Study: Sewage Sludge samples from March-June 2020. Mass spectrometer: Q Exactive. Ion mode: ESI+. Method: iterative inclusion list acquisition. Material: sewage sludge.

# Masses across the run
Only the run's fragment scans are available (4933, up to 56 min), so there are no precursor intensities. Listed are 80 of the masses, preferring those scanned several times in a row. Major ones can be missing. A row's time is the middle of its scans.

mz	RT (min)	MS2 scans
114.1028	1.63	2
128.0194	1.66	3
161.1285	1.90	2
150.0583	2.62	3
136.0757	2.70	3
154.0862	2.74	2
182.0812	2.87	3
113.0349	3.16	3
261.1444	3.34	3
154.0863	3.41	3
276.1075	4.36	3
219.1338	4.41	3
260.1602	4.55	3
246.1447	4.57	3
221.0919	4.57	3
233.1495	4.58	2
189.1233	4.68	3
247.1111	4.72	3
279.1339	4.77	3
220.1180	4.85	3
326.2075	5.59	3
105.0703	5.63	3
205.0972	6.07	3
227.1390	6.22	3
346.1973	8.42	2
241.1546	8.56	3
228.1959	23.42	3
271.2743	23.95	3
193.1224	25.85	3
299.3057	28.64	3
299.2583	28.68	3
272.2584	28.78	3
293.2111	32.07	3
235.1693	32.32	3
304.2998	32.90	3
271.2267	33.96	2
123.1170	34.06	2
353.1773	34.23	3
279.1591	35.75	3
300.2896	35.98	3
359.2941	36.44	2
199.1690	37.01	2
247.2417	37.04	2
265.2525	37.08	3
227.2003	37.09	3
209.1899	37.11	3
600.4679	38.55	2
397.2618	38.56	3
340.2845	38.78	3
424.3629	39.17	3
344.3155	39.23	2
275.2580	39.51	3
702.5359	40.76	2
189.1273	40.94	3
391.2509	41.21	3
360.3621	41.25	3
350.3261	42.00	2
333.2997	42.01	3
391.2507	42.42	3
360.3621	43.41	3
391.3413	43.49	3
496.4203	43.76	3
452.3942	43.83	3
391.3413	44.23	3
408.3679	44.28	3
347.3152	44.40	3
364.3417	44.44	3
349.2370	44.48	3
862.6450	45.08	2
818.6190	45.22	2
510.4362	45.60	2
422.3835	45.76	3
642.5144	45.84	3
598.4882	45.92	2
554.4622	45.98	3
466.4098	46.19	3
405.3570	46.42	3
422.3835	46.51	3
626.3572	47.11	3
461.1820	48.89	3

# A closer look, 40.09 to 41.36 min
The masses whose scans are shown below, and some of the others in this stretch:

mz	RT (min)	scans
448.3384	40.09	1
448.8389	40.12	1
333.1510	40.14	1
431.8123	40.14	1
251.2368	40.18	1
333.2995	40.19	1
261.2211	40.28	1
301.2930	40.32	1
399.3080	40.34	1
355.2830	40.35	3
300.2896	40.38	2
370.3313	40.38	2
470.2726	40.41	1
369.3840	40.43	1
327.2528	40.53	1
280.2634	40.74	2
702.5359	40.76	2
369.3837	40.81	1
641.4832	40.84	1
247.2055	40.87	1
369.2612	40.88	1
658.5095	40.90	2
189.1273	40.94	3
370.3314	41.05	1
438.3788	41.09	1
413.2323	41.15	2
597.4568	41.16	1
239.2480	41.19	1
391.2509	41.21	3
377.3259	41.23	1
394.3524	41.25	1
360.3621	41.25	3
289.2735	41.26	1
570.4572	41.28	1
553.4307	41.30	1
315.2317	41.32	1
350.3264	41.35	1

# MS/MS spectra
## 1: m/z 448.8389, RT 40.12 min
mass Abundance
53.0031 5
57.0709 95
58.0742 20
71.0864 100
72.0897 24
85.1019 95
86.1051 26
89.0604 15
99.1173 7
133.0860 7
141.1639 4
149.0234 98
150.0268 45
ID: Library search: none. No confident formula. Fragments with one fitting formula: 149.0234 C8H5O3+, 133.0860 C6H13O3+, 99.1173 C7H15+, 89.0604 C4H9O2+, 85.1019 C6H13+. Commonly read as 149.0234 (phthalate), 89.0604 (polyethylene glycol unit), though other structures fit.

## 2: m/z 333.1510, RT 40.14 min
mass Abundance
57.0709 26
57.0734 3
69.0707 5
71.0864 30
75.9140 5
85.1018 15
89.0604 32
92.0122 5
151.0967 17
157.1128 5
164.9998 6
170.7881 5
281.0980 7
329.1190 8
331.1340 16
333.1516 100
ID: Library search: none. No confident formula. Fragments with one fitting formula: 89.0604 C4H9O2+, 85.1018 C6H13+. Commonly read as 89.0604 (polyethylene glycol unit), though other structures fit.

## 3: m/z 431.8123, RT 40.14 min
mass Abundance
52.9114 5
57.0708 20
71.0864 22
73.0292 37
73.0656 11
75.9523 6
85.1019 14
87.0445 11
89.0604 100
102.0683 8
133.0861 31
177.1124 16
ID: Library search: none. No confident formula. Fragments with one fitting formula: 133.0861 C6H13O3+, 89.0604 C4H9O2+, 87.0445 C4H7O2+, 85.1019 C6H13+, 73.0656 C4H9O+, 73.0292 C3H5O2+. Commonly read as 133.0861 (polyethylene glycol unit), 89.0604 (polyethylene glycol unit), though other structures fit.

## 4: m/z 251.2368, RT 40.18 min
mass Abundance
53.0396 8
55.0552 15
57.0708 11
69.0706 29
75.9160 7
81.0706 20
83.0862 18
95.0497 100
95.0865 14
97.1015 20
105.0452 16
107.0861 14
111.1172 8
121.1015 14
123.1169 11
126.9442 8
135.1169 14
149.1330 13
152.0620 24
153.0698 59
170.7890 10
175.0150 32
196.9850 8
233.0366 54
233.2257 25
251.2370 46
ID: The ion is C17H31O+.
Peaks:
- 53.0396 = C4H5+
- 55.0552 = C4H7+
- 57.0708 = C4H9+
- 69.0706 = C5H9+
- 81.0706 = C6H9+
- 83.0862 = C6H11+
- 95.0497 = C6H7O+
- 95.0865 = C7H11+
- 97.1015 = C7H13+
- 107.0861 = C8H11+
- 111.1172 = C8H15+
- 121.1015 = C9H13+
- 123.1169 = C9H15+
- 135.1169 = C10H15+
- 149.1330 = C11H17+
- 251.2370 = C17H31O+ (precursor)

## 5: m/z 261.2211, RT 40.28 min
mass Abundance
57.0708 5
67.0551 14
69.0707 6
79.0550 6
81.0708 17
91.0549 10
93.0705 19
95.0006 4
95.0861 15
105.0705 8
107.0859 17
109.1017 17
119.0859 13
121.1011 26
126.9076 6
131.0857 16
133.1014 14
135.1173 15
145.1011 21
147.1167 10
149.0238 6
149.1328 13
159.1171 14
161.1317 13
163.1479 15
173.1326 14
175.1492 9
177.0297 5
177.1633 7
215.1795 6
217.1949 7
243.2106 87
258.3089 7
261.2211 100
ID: The ion is C18H29O+.
Peaks:
- 57.0708 = C4H9+
- 67.0551 = C5H7+
- 69.0707 = C5H9+
- 79.0550 = C6H7+
- 81.0708 = C6H9+
- 91.0549 = C7H7+
- 93.0705 = C7H9+
- 95.0861 = C7H11+
- 105.0705 = C8H9+
- 107.0859 = C8H11+
- 109.1017 = C8H13+
- 119.0859 = C9H11+
- 121.1011 = C9H13+
- 131.0857 = C10H11+
- 133.1014 = C10H13+
- 135.1173 = C10H15+
- 145.1011 = C11H13+
- 147.1167 = C11H15+
- 149.1328 = C11H17+
- 159.1171 = C12H15+
- 163.1479 = C12H19+ (loss of C6H10O)
- 173.1326 = C13H17+ (loss of C5H12O)
- 175.1492 = C13H19+ (loss of C5H10O)
- 215.1795 = C16H23+ (loss of C2H6O)
- 261.2211 = C18H29O+ (precursor)

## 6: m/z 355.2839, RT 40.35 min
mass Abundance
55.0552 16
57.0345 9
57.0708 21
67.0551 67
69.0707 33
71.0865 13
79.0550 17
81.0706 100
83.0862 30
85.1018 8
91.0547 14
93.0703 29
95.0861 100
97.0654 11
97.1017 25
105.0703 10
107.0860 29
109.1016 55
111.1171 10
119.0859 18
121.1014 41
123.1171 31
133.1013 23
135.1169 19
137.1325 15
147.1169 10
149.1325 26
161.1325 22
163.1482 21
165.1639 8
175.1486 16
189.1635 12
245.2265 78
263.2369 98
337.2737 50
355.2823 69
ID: MG 18:2, C21H38O4, [M+H]+ (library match). Double-bond position and branching are not determined.
Peaks:
- 79.0550 = C6H7+
- 81.0706 = C6H9+
- 83.0862 = C6H11+
- 85.1018 = C6H13+
- 91.0547 = C7H7+
- 93.0703 = C7H9+
- 95.0861 = C7H11+
- 97.0654 = C6H9O+
- 97.1017 = C7H13+
- 105.0703 = C8H9+
- 107.0860 = C8H11+
- 109.1016 = C8H13+
- 111.1171 = C8H15+
- 119.0859 = C9H11+
- 121.1014 = C9H13+
- 123.1171 = C9H15+
- 133.1013 = C10H13+
- 135.1169 = C10H15+
- 137.1325 = C10H17+
- 147.1169 = C11H15+
- 149.1325 = C11H17+
- 161.1325 = C12H17+
- 163.1482 = C12H19+
- 165.1639 = C12H21+
- 175.1486 = C13H19+
- 245.2265 = C18H29+
- 355.2823 = C21H39O4+ (precursor)

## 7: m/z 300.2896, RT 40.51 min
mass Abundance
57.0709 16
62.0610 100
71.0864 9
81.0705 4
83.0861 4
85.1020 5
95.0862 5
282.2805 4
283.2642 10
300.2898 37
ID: Likely Palmitoylethanolamide, CCCCCCCCCCCCCCCC(=O)NCCO or a close isomer (C18H37NO2, [M+H]+).
Peaks:
- 57.0709 = C4H9+
- 62.0610 = C2H8NO+
- 71.0864 = C5H11+
- 81.0705 = C6H9+
- 83.0861 = C6H11+
- 85.1020 = C6H13+
- 95.0862 = C7H11+
- 282.2805 = C18H36NO+ (loss of H2O)
- 283.2642 = C18H35O2+ (loss of NH3)
- 300.2898 = C18H38NO2+ (precursor)

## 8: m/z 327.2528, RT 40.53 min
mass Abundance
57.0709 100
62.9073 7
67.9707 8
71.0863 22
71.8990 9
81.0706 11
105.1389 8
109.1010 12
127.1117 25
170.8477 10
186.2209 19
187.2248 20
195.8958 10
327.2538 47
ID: The ion is C19H35O4+.
Peaks:
- 57.0709 = C4H9+
- 71.0863 = C5H11+
- 81.0706 = C6H9+
- 109.1010 = C8H13+
- 127.1117 = C8H15O+
- 327.2538 = C19H35O4+ (precursor)

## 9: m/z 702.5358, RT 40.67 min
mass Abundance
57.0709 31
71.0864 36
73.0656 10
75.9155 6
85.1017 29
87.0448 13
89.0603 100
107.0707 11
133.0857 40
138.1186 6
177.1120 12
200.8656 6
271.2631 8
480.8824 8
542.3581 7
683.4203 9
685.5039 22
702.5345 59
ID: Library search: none. No confident formula. Fragments with one fitting formula: 107.0707 C4H11O3+, 89.0603 C4H9O2+, 87.0448 C4H7O2+, 85.1017 C6H13+. Commonly read as 89.0603 (polyethylene glycol unit), though other structures fit.

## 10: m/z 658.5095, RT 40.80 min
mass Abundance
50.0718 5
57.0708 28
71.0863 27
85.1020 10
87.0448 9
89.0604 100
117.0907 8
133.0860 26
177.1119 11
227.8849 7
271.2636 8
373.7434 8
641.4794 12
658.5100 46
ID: [M+NH4]+ of C33H68O11; a weak lead is C13-Alcohol-10-ethoxylate, CCCCCCCCCCCCCOCCOCCOCCOCCOCCOCCOCCOCCOCCOCCO or something close to it.
Peaks:
- 57.0708 = C4H9+
- 71.0863 = C5H11+
- 85.1020 = C6H13+
- 87.0448 = C4H7O2+
- 89.0604 = C4H9O2+
- 117.0907 = C6H13O2+
- 133.0860 = C6H13O3+
- 177.1119 = C8H17O4+
- 271.2636 = C17H35O2+
- 658.5100 = C33H72NO11+ (precursor)
Possible structures for C33H68O11 [M+NH4]+ (probability):
- C13-Alcohol-10-ethoxylate, CCCCCCCCCCCCCOCCOCCOCCOCCOCCOCCOCCOCCOCCOCCO: 38%
- CC(C)CCCCCCCCCCOCCOCCOCCOCCOCCOCCOCCOCCOCCOCCO: 4%
- not listed: 58%

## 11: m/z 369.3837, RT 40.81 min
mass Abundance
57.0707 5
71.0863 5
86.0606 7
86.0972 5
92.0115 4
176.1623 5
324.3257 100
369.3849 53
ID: Tentative composition C23H49N2O+. A better scan would help confirm this.

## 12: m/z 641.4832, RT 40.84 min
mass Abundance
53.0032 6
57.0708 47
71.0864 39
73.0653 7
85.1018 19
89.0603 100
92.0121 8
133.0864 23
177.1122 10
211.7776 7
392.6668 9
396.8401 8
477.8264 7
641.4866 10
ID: Elutes with scan 10, and the two masses fit one molecule, C33H68O11, as [M+NH4]+ there and [M+H]+ here. So this ion is probably C33H69O11+.
Peaks:
- 53.0032 = C3HO+
- 57.0708 = C4H9+
- 71.0864 = C5H11+
- 73.0653 = C4H9O+
- 85.1018 = C6H13+
- 89.0603 = C4H9O2+
- 133.0864 = C6H13O3+
- 177.1122 = C8H17O4+
- 641.4866 = C33H69O11+ (precursor)

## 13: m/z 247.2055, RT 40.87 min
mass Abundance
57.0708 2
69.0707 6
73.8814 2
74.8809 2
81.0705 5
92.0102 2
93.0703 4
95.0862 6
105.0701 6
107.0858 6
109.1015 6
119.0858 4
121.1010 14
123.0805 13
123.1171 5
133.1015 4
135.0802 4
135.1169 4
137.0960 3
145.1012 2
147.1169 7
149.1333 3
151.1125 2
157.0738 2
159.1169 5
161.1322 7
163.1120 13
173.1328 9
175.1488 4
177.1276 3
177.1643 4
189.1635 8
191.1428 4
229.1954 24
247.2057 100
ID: The ion is C17H27O+.
Peaks:
- 57.0708 = C4H9+
- 69.0707 = C5H9+
- 81.0705 = C6H9+
- 93.0703 = C7H9+
- 95.0862 = C7H11+
- 105.0701 = C8H9+
- 107.0858 = C8H11+
- 109.1015 = C8H13+
- 119.0858 = C9H11+
- 121.1010 = C9H13+
- 123.0805 = C8H11O+
- 123.1171 = C9H15+
- 133.1015 = C10H13+
- 135.0802 = C9H11O+
- 135.1169 = C10H15+
- 137.0960 = C9H13O+
- 145.1012 = C11H13+
- 147.1169 = C11H15+
- 149.1333 = C11H17+ (loss of C6H10O)
- 151.1125 = C10H15O+ (loss of C7H12)
- 159.1169 = C12H15+ (loss of C5H12O)
- 161.1322 = C12H17+ (loss of C5H10O)
- 163.1120 = C11H15O+ (loss of C6H12)
- 173.1328 = C13H17+ (loss of C4H10O)
- 175.1488 = C13H19+ (loss of C4H8O)
- 177.1276 = C12H17O+ (loss of C5H10)
- 177.1643 = C13H21+ (loss of C4H6O)
- 191.1428 = C13H19O+ (loss of C4H8)
- 229.1954 = C17H25+ (loss of H2O)
- 247.2057 = C17H27O+ (precursor)
Possible structures for C17H26O [M+H]+ (probability):
- Acetylcedrene, CC(=O)C1=C(C)C2CC3(C1)C(C)CCC3C2(C)C: 9%
- C=C1CCC23CC1C(C)(C)C2C(C(C)=O)CC3C: 4%
- not listed: 87%

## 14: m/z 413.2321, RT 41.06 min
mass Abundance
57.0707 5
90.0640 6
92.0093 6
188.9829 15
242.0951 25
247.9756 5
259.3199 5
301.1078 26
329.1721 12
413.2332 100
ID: Tentative composition C20H38NaO5S+.

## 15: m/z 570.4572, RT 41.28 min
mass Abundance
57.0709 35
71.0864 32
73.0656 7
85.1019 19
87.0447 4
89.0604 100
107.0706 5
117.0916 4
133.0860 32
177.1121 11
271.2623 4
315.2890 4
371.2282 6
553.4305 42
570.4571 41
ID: [M+NH4]+ of C29H60O9; a weak lead is CCCCCCCCCCCCCOCCOCCOCCOCCOCCOCCOCCOCCO or something close to it.
Peaks:
- 57.0709 = C4H9+
- 71.0864 = C5H11+
- 73.0656 = C4H9O+
- 85.1019 = C6H13+
- 87.0447 = C4H7O2+
- 89.0604 = C4H9O2+
- 107.0706 = C4H11O3+
- 117.0916 = C6H13O2+
- 133.0860 = C6H13O3+
- 177.1121 = C8H17O4+
- 371.2282 = C16H35O9+
- 570.4571 = C29H64NO9+ (precursor)

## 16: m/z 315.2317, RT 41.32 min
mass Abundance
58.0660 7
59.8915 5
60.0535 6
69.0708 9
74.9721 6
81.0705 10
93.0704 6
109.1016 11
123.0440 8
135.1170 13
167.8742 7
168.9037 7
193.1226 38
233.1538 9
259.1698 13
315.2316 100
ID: [M+H]+ of C21H30O2; a weak lead is delta9-Tetrahydrocannabinol, CCCCCc1cc(O)c2c(c1)OC(C)(C)C1CCC(C)=CC21 or something close to it.
Peaks:
- 69.0708 = C5H9+
- 81.0705 = C6H9+
- 93.0704 = C7H9+
- 109.1016 = C8H13+
- 123.0440 = C7H7O2+
- 135.1170 = C10H15+
- 193.1226 = C12H17O2+
- 233.1538 = C15H21O2+ (loss of C6H10)
- 259.1698 = C17H23O2+ (loss of C4H8)
- 315.2316 = C21H31O2+ (precursor)
Possible structures for C21H30O2 [M+H]+ (probability):
- delta9-Tetrahydrocannabinol, CCCCCc1cc(O)c2c(c1)OC(C)(C)C1CCC(C)=CC21: 12%
- Cannabidiol, C=C(C)C1CCC(C)=CC1c1c(O)cc(CCCCC)cc1O: 12%
- Abnormal cannabidiol, C=C(C)C1CCC(C)=CC1c1c(O)cc(O)cc1CCCCC: 6%
- CC=CC1CCC(C)=CC1c1c(O)cc(CCCCC)cc1O: 4%
- not listed: 66%

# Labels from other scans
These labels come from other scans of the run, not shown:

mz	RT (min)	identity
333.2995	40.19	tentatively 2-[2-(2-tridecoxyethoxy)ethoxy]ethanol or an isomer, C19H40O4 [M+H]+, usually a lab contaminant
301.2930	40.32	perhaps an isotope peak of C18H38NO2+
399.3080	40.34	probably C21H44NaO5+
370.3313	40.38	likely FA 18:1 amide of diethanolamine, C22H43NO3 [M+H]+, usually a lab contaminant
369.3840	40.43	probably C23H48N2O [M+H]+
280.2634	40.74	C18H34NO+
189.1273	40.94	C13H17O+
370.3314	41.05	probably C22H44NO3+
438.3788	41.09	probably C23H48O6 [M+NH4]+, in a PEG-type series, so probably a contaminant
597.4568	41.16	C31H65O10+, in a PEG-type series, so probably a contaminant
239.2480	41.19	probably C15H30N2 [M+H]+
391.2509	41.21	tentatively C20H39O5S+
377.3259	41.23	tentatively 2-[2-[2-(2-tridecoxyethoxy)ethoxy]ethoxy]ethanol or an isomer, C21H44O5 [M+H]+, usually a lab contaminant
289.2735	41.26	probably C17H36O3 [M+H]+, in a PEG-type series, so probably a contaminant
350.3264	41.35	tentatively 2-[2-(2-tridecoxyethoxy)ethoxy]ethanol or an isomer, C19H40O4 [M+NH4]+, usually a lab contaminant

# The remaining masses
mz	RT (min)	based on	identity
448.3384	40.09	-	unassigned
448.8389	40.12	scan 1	unassigned
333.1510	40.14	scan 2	unassigned
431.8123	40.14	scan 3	unassigned
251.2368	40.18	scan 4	C17H31O+
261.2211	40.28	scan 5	C18H29O+
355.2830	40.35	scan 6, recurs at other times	putatively MG 18:2, C21H38O4 [M+H]+ (perhaps background, or a peak's tail)
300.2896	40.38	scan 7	likely Palmitoylethanolamide or an isomer, C18H37NO2 [M+H]+
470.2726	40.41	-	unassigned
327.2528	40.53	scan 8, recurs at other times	C19H35O4+ (perhaps background, or a peak's tail)
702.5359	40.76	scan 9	unassigned
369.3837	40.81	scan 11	tentatively C23H49N2O+
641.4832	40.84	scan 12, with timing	probably [M+H]+ of the molecule that gives 658.5095 (tentatively C13-Alcohol-10-ethoxylate or an isomer), usually a lab contaminant
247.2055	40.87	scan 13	C17H27O+
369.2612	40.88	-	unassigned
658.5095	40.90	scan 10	tentatively C13-Alcohol-10-ethoxylate or an isomer, C33H68O11 [M+NH4]+, usually a lab contaminant
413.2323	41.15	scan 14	tentatively C20H38NaO5S+
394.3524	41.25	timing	probably [M+NH4]+ of the molecule that gives 377.3259 (C21H44O5), usually a lab contaminant
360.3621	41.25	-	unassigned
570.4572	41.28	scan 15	tentatively CCCCCCCCCCCCCOCCOCCOCCOCCOCCOCCOCCOCCO or an isomer, C29H60O9 [M+NH4]+, usually a lab contaminant
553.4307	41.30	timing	probably [M+H]+ of the molecule that gives 570.4572 (tentatively CCCCCCCCCCCCCOCCOCCOCCOCCOCCOCCOCCOCCO or an isomer), usually a lab contaminant
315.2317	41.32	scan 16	tentatively delta9-Tetrahydrocannabinol or an isomer, C21H30O2 [M+H]+

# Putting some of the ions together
- At 40.90 min, 2 masses probably come from one molecule, tentatively C13-Alcohol-10-ethoxylate or an isomer (C33H68O11), usually a lab contaminant: 658.5095 [M+NH4]+ and 641.4832 [M+H]+.
- At 41.23 min, 2 masses probably come from one molecule, tentatively 2-[2-[2-(2-tridecoxyethoxy)ethoxy]ethoxy]ethanol or an isomer (C21H44O5), usually a lab contaminant: 377.3259 [M+H]+ and 394.3524 [M+NH4]+.
- At 41.28 min, 2 masses probably come from one molecule, tentatively CCCCCCCCCCCCCOCCOCCOCCOCCOCCOCCOCCOCCO or an isomer (C29H60O9), usually a lab contaminant: 570.4572 [M+NH4]+ and 553.4307 [M+H]+.